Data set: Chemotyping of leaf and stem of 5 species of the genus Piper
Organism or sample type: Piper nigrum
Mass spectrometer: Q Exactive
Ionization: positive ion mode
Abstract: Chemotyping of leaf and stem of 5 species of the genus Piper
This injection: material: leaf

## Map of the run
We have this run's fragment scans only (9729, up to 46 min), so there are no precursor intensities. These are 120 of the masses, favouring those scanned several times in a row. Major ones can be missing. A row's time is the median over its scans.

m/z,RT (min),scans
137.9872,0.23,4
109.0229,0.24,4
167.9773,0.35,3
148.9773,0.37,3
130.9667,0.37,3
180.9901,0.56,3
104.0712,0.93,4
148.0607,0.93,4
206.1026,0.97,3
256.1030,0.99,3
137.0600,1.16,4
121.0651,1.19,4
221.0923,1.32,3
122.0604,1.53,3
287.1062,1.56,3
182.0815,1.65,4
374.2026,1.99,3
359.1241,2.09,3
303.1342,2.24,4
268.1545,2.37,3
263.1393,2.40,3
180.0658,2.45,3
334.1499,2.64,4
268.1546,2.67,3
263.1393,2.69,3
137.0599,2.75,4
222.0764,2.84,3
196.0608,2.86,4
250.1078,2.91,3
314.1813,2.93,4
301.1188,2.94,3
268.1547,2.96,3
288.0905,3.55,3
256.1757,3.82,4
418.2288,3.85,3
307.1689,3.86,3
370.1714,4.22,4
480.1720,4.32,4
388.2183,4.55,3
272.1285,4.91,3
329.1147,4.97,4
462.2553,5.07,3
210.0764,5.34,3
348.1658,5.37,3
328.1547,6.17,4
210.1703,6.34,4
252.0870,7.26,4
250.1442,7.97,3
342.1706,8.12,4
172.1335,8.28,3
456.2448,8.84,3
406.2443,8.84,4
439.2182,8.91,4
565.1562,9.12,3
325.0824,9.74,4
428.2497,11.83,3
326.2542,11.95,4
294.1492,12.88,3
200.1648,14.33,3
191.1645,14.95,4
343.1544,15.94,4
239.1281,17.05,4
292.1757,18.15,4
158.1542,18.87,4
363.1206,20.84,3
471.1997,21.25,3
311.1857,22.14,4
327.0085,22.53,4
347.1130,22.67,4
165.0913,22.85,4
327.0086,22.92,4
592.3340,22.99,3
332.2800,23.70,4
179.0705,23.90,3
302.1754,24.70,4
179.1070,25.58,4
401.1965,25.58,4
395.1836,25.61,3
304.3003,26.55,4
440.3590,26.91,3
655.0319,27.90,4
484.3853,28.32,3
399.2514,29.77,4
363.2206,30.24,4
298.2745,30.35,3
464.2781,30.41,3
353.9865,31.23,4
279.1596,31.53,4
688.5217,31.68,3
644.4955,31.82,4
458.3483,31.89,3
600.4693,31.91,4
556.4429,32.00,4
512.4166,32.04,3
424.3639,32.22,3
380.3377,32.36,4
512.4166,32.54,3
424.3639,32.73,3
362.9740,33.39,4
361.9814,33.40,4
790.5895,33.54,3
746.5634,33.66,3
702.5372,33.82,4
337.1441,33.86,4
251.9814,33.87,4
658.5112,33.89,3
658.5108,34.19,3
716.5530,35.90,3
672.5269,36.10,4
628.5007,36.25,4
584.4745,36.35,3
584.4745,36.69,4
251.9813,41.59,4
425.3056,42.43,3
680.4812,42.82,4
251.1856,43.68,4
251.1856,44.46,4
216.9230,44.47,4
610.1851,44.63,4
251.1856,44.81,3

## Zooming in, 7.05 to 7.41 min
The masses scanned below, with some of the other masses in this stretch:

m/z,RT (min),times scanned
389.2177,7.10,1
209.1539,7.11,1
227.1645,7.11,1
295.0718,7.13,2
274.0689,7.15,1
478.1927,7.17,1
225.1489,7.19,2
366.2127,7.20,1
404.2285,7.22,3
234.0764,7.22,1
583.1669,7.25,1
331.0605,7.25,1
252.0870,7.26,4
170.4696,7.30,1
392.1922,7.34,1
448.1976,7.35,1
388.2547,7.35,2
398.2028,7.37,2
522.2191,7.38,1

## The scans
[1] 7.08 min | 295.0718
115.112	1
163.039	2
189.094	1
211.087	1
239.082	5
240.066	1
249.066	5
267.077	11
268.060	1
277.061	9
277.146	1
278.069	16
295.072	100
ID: C16H11N2O4+; most likely C16H10N2O4 as [M+H]+. No structure assigned.
Ranked candidates for C16H10N2O4 [M+H]+:
  0.17 2-(5,6-dihydroxy-1H-indol-2-yl)-1H-indole-5,6-dione, O=C1C=c2cc(-c3cc4cc(O)c(O)cc4[nH]3)[nH]c2=CC1=O
  0.05 2-(5,6-dihydroxy-1H-indol-4-yl)-1H-indole-5,6-dione, O=C1C=c2cc(-c3c(O)c(O)cc4[nH]ccc34)[nH]c2=CC1=O
  0.05 2-(2,5-dihydroxy-1H-indol-3-yl)-5-hydroxyindol-3-one, O=C1C(c2c(O)[nH]c3ccc(O)cc23)=Nc2ccc(O)cc21
  0.04 O=C1C(=C2Nc3ccc(O)cc3C2=O)Nc2ccc(O)cc21 (in silico)
  0.69 none of these
Annotated peaks:
  295.072 C16H11N2O4+ (precursor)
  278.069 C16H10N2O3+•
  277.061 C16H9N2O3+ (H2O lost)
  268.060 C15H10NO4+ (HCN lost)
  267.077 C15H11N2O3+ (CO lost)
  249.066 C15H9N2O2+ (CH2O2 lost)
  240.066 C14H10NO3+ (C2HNO lost)
  239.082 C14H11N2O2+ (C2O2 lost)
  211.087 C13H11N2O+ (C3O3 lost)
  163.039 C9H7O3+ (C7H4N2O lost)

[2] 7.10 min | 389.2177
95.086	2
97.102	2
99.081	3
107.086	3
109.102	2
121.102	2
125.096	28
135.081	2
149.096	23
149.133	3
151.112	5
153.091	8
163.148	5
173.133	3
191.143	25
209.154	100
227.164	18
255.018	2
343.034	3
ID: C19H33O8+; most likely C19H32O8 as [M+H]+. No structure assigned. Likely class: Fatty Acyls.
Annotated peaks:
  227.164 C13H23O3+ (C6H10O5 lost)
  209.154 C13H21O2+ (C6H12O6 lost)
  191.143 C13H19O+ (C6H14O7 lost)
  163.148 C12H19+
  153.091 C9H13O2+
  151.112 C10H15O+
  149.096 C10H13O+
  125.096 C8H13O+

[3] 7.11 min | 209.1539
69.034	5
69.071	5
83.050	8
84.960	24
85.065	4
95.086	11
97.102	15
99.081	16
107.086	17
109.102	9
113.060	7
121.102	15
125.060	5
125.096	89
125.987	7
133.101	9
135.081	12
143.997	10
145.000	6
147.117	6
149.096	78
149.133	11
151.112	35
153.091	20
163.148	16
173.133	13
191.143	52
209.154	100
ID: The ion is C13H21O2+.
Annotated peaks:
  209.154 C13H21O2+ (precursor)
  191.143 C13H19O+ (H2O lost)
  173.133 C13H17+ (2 H2O lost)
  163.148 C12H19+ (CH2O2 lost)
  153.091 C9H13O2+ (C4H8 lost)
  151.112 C10H15O+ (C3H6O lost)
  149.133 C11H17+ (C2H4O2 lost)
  149.096 C10H13O+ (C3H8O lost)
  147.117 C11H15+ (C2H6O2 lost)
  135.081 C9H11O+ (C4H10O lost)
  133.101 C10H13+ (C3H8O2 lost)
  125.096 C8H13O+ (C5H8O lost)
  125.060 C7H9O2+ (C6H12 lost)
  121.102 C9H13+ (C4H8O2 lost)
  113.060 C6H9O2+ (C7H12 lost)
  109.102 C8H13+ (C5H8O2 lost)
  107.086 C8H11+ (C5H10O2 lost)
  99.081 C6H11O+ (C7H10O lost)
  97.102 C7H13+ (C6H8O2 lost)
  95.086 C7H11+ (C6H10O2 lost)
  85.065 C5H9O+ (C8H12O lost)
  83.050 C5H7O+ (C8H14O lost)
  69.071 C5H9+ (C8H12O2 lost)
  69.034 C4H5O+ (C9H16O lost)

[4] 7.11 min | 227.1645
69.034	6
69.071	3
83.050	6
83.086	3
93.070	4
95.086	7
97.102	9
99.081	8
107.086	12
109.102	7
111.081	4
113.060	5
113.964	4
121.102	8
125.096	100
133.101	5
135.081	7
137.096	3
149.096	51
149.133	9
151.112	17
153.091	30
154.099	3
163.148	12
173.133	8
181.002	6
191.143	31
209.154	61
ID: The ion is C13H23O3+.
Annotated peaks:
  209.154 C13H21O2+ (H2O lost)
  191.143 C13H19O+ (2 H2O lost)
  173.133 C13H17+ (3 H2O lost)
  163.148 C12H19+ (CH2O2 + H2O lost)
  153.091 C9H13O2+ (C4H10O lost)
  151.112 C10H15O+ (C3H8O2 lost)
  149.133 C11H17+ (C2H6O3 lost)
  149.096 C10H13O+
  133.101 C10H13+
  125.096 C8H13O+ (C5H10O2 lost)
  121.102 C9H13+ (C4H10O3 lost)
  113.060 C6H9O2+ (C7H14O lost)
  109.102 C8H13+ (C5H10O3 lost)
  107.086 C8H11+ (C5H12O3 lost)
  99.081 C6H11O+ (C7H12O2 lost)
  97.102 C7H13+ (C6H10O3 lost)
  95.086 C7H11+ (C6H12O3 lost)
  83.050 C5H7O+ (C8H16O2 lost)
  69.034 C4H5O+ (C9H18O2 lost)

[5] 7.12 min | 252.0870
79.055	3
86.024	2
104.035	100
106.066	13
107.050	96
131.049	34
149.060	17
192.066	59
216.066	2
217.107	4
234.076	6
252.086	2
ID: C12H14NO5+; most likely C12H13NO5 as [M+H]+. No structure assigned.
Ranked candidates for C12H13NO5 [M+H]+:
  0.21 O=C(O)CC(=O)NC(CC(=O)O)c1ccccc1 (in silico)
  0.79 none of these
Annotated peaks:
  252.086 C12H14NO5+ (precursor)
  234.076 C12H12NO4+ (H2O lost)
  192.066 C10H10NO3+ (C2H4O2 lost)
  149.060 C9H9O2+ (C3H5NO3 lost)
  131.049 C9H7O+ (C3H7NO4 lost)
  107.050 C7H7O+ (C5H7NO4 lost)
  106.066 C7H8N+ (C5H6O5 lost)
  104.035 C3H6NO3+ (C9H8O2 lost)

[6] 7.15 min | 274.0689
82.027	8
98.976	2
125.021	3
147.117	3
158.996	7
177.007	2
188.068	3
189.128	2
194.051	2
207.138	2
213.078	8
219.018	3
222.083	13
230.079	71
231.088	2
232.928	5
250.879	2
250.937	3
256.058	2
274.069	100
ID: Tentative composition C12H13NNaO5+.
Annotated peaks:
  274.069 C12H13NNaO5+ (precursor)
  230.079 C11H13NNaO3+ (CO2 lost)
  188.068 C9H11NNaO2+ (C3H2O3 lost)
  82.027 C2H5NNaO+ (C10H8O4 lost)

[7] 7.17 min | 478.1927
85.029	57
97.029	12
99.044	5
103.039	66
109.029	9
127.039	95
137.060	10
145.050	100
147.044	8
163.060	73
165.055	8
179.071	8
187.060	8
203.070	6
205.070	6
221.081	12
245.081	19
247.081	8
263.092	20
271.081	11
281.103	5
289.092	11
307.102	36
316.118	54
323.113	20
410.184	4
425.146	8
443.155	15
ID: The ion is C20H32NO12+.
Annotated peaks:
  443.155 C20H27O11+ (H2O + NH3 lost)
  425.146 C20H25O10+ (2 H2O + NH3 lost)
  316.118 C17H18NO5+
  307.102 C12H19O9+ (C8H13NO3 lost)
  289.092 C12H17O8+ (C8H15NO4 lost)
  281.103 C14H17O6+ (C6H15NO6 lost)
  271.081 C12H15O7+
  247.081 C10H15O7+
  245.081 C14H13O4+
  221.081 C12H13O4+
  205.070 C8H13O6+
  203.070 C12H11O3+
  187.060 C8H11O5+
  179.071 C10H11O3+
  165.055 C9H9O3+
  163.060 C6H11O5+
  147.044 C9H7O2+
  145.050 C6H9O4+
  137.060 C8H9O2+
  127.039 C6H7O3+
  109.029 C6H5O2+
  103.039 C4H7O3+
  99.044 C5H7O2+
  97.029 C5H5O2+
  85.029 C4H5O2+

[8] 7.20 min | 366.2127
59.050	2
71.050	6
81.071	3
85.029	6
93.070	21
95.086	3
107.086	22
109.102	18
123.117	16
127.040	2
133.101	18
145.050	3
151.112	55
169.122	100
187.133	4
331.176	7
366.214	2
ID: Level 3: related to the [M+NH4]+ ion of 2-(hydroxymethyl)-6-(6-hydroxy-6-methyl-3-propan-2-ylcyclohex-3-en-1-yl)oxyoxane-3,4,5-triol, CC(C)C1=CCC(C)(O)C(OC2OC(CO)C(O)C(O)C2O)C1, with +O (+15.9949 Da). 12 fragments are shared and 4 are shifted. So [M+NH4]+ of C16H28O8. Reads as an extra oxygen (hydroxylated or oxidized form). The link is tentative.
Annotated peaks:
  366.214 C16H32NO8+ (precursor)
  187.133 C10H19O3+ (C6H13NO5 lost)
  169.122 C10H17O2+ (C6H15NO6 lost)
  151.112 C10H15O+
  145.050 C6H9O4+
  127.040 C6H7O3+
  109.102 C8H13+
  107.086 C8H11+
  95.086 C7H11+
  93.070 C7H9+
  85.029 C4H5O2+
  81.071 C6H9+
  71.050 C4H7O+
  59.050 C3H7O+

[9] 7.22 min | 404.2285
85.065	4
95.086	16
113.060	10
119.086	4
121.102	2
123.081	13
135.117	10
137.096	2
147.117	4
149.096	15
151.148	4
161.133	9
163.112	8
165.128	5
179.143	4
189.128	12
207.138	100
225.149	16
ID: C19H34NO8+; most likely C19H30O8 as [M+NH4]+. No structure assigned.
Annotated peaks:
  225.149 C13H21O3+ (C6H13NO5 lost)
  207.138 C13H19O2+ (C6H15NO6 lost)
  189.128 C13H17O+
  165.128 C11H17O+
  163.112 C11H15O+
  161.133 C12H17+
  149.096 C10H13O+
  135.117 C10H15+
  123.081 C8H11O+
  119.086 C9H11+
  113.060 C6H9O2+
  95.086 C7H11+
  85.065 C5H9O+

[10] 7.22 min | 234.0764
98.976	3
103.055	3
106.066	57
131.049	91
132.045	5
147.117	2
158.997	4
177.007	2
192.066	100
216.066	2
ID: Appears at about the same time as scan 5, and together they fit one molecule, C12H13NO5, as [M+H]+ there and [M+H-H2O]+ here. That would make the ion C12H12NO4+.
Annotated peaks:
  192.066 C10H10NO3+ (C2H2O lost)
  132.045 C8H6NO+ (C4H6O3 lost)
  131.049 C9H7O+ (C3H5NO3 lost)
  106.066 C7H8N+ (C5H4O4 lost)

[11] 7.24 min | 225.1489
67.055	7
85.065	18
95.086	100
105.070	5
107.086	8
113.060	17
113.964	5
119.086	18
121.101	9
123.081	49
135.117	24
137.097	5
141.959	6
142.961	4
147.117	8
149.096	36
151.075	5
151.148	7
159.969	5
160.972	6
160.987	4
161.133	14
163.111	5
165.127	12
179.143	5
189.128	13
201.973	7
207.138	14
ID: The ion is C13H21O3+.
Annotated peaks:
  207.138 C13H19O2+ (H2O lost)
  189.128 C13H17O+ (2 H2O lost)
  179.143 C12H19O+ (CH2O2 lost)
  165.127 C11H17O+ (C2H4O2 lost)
  163.111 C11H15O+ (C2H6O2 lost)
  161.133 C12H17+ (CH2O2 + H2O lost)
  151.148 C11H19+ (C2H2O3 lost)
  151.075 C9H11O2+ (C4H10O lost)
  149.096 C10H13O+ (C3H8O2 lost)
  147.117 C11H15+ (C2H6O3 lost)
  137.097 C9H13O+ (C4H8O2 lost)
  135.117 C10H15+ (C3H6O3 lost)
  123.081 C8H11O+ (C5H10O2 lost)
  121.101 C9H13+ (C4H8O3 lost)
  119.086 C9H11+ (C4H10O3 lost)
  113.060 C6H9O2+ (C7H12O lost)
  107.086 C8H11+ (C5H10O3 lost)
  105.070 C8H9+ (C5H12O3 lost)
  95.086 C7H11+ (C6H10O3 lost)
  85.065 C5H9O+ (C8H12O2 lost)
  67.055 C5H7+ (C8H14O3 lost)

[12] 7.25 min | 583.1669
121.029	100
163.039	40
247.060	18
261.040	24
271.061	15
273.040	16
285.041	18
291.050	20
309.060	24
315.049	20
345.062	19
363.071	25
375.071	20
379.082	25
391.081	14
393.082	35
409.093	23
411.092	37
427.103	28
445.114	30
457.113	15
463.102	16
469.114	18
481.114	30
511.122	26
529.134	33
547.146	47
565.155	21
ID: C26H31O15+; most likely C26H30O15 as [M+H]+. No structure assigned.
Ranked candidates for C26H30O15 [M+H]+:
  0.12 O=C(CC(=O)c1c(O)c(C2OCC(O)C(O)C2O)c(O)c(C2OC(CO)C(O)C(O)C2O)c1O)c1ccc(O)cc1
  0.88 none of these
Annotated peaks:
  565.155 C26H29O14+ (H2O lost)
  547.146 C26H27O13+ (2 H2O lost)
  481.114 C25H21O10+
  469.114 C24H21O10+
  463.102 C25H19O9+
  457.113 C23H21O10+
  445.114 C22H21O10+ (C4H10O5 lost)
  411.092 C18H19O11+ (C8H12O4 lost)
  393.082 C18H17O10+ (C8H14O5 lost)
  375.071 C18H15O9+
  363.071 C17H15O9+
  345.062 C17H13O8+
  309.060 C14H13O8+
  291.050 C14H11O7+
  285.041 C15H9O6+
  273.040 C14H9O6+
  271.061 C15H11O5+
  261.040 C13H9O6+
  247.060 C13H11O5+
  163.039 C9H7O3+
  121.029 C7H5O2+

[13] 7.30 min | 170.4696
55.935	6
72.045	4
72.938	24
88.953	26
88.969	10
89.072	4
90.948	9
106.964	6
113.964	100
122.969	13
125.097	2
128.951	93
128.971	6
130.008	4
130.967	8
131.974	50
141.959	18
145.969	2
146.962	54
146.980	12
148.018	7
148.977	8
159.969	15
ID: Likely inorganic or metal-containing ion.

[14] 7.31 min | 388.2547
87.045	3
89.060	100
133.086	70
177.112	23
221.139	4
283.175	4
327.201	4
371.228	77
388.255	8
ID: C16H34O9, seen as [M+NH4]+; assigned to Octaethylene glycol, OCCOCCOCCOCCOCCOCCOCCOCCO. Likely class: Organooxygen compounds.
Ranked candidates for C16H34O9 [M+NH4]+:
  0.92 Octaethylene glycol, OCCOCCOCCOCCOCCOCCOCCOCCO
  0.08 none of these
Annotated peaks:
  388.255 C16H38NO9+ (precursor)
  371.228 C16H35O9+ (NH3 lost)
  177.112 C8H17O4+ (piece *CCOCCOCCOCCO)
  133.086 C6H13O3+ (piece *CCOCCOCCO)
  89.060 C4H9O2+ (piece *CCOCCO)

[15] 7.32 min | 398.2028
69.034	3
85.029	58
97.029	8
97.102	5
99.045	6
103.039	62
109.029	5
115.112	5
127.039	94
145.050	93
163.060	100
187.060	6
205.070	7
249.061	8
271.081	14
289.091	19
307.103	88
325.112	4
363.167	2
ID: C16H32NO10+; most likely C16H28O10 as [M+NH4]+. No structure assigned.
Ranked candidates for C16H28O10 [M+NH4]+:
  0.09 CCC(C)OC1OC(COC(=O)CC(C)(O)CC(=O)O)C(O)C(O)C1O (in silico)
  0.04 CCCCOC1OC(COC(=O)CC(C)(O)CC(=O)O)C(O)C(O)C1O (in silico)
  0.03 CC(C)COC1OC(COC(=O)CC(C)(O)CC(=O)O)C(O)C(O)C1O (in silico)
  0.84 none of these
Annotated peaks:
  205.070 C8H13O6+ (C8H19NO4 lost)
  187.060 C8H11O5+
  163.060 C6H11O5+
  145.050 C6H9O4+
  127.039 C6H7O3+
  115.112 C7H15O+
  109.029 C6H5O2+
  103.039 C4H7O3+
  99.045 C5H7O2+
  97.102 C7H13+
  97.029 C5H5O2+
  85.029 C4H5O2+

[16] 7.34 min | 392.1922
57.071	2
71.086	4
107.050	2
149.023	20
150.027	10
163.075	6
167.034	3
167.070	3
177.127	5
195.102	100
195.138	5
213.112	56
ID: C17H30NO9+; most likely C17H26O9 as [M+NH4]+. No structure assigned.
Annotated peaks:
  213.112 C11H17O4+ (C6H13NO5 lost)
  195.138 C12H19O2+ (C5H11NO7 lost)
  195.102 C11H15O3+ (C6H15NO6 lost)
  177.127 C12H17O+
  163.075 C10H11O2+
  149.023 C8H5O3+
  71.086 C5H11+

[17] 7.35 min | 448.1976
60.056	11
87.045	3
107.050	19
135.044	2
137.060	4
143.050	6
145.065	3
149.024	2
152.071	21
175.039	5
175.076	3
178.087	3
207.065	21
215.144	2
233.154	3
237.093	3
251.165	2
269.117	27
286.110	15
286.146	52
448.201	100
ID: Losses from the precursor: C6H10O5 to 286.146. Low-mass fragments fit 152.071 C8H10NO2+, 137.060 C8H9O2+, 107.050 C7H7O+.

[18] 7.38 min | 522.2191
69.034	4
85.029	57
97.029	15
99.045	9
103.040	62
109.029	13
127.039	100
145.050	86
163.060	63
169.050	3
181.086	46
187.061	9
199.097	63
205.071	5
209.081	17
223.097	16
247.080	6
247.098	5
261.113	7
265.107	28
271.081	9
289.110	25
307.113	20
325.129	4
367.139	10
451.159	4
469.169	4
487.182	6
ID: C22H36NO13+; most likely C22H32O13 as [M+NH4]+. No structure assigned.
Annotated peaks:
  487.182 C22H31O12+ (H2O + NH3 lost)
  325.129 C16H21O7+ (C6H15NO6 lost)
  271.081 C12H15O7+
  265.107 C14H17O5+
  261.113 C15H17O4+
  247.098 C14H15O4+
  223.097 C12H15O4+
  209.081 C11H13O4+
  205.071 C8H13O6+
  199.097 C10H15O4+
  187.061 C8H11O5+
  181.086 C10H13O3+
  163.060 C6H11O5+
  145.050 C6H9O4+
  127.039 C6H7O3+
  109.029 C6H5O2+
  103.040 C4H7O3+
  99.045 C5H7O2+
  97.029 C5H5O2+
  85.029 C4H5O2+
  69.034 C4H5O+

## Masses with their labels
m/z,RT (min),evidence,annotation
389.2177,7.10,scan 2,probably C19H32O8 [M+H]+
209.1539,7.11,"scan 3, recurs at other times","C13H21O2+ (perhaps background, or a peak's tail)"
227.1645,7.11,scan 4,C13H23O3+
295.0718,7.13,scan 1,probably C16H10N2O4 [M+H]+
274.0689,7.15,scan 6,tentatively C12H13NNaO5+
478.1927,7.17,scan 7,C20H32NO12+
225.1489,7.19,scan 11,C13H21O3+
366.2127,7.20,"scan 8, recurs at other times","probably C16H28O8 [M+NH4]+ (perhaps background, or a peak's tail)"
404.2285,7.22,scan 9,probably C19H30O8 [M+NH4]+
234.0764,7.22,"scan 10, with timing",probably [M+H-H2O]+ of the molecule that gives 252.0870 (C12H13NO5)
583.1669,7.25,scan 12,probably C26H30O15 [M+H]+
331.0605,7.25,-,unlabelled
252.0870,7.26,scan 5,probably C12H13NO5 [M+H]+
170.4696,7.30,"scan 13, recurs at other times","probably an inorganic or metal-containing ion (perhaps background, or a peak's tail)"
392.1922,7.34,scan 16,probably C17H26O9 [M+NH4]+
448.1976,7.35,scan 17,unlabelled
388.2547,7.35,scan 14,"Octaethylene glycol, C16H34O9 [M+NH4]+, usually a lab contaminant"
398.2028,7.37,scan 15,probably C16H28O10 [M+NH4]+
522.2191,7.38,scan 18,probably C22H32O13 [M+NH4]+

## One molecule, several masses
- At 7.26 min, 2 masses probably come from one molecule, C12H13NO5: 252.0870 [M+H]+ and 234.0764 [M+H-H2O]+.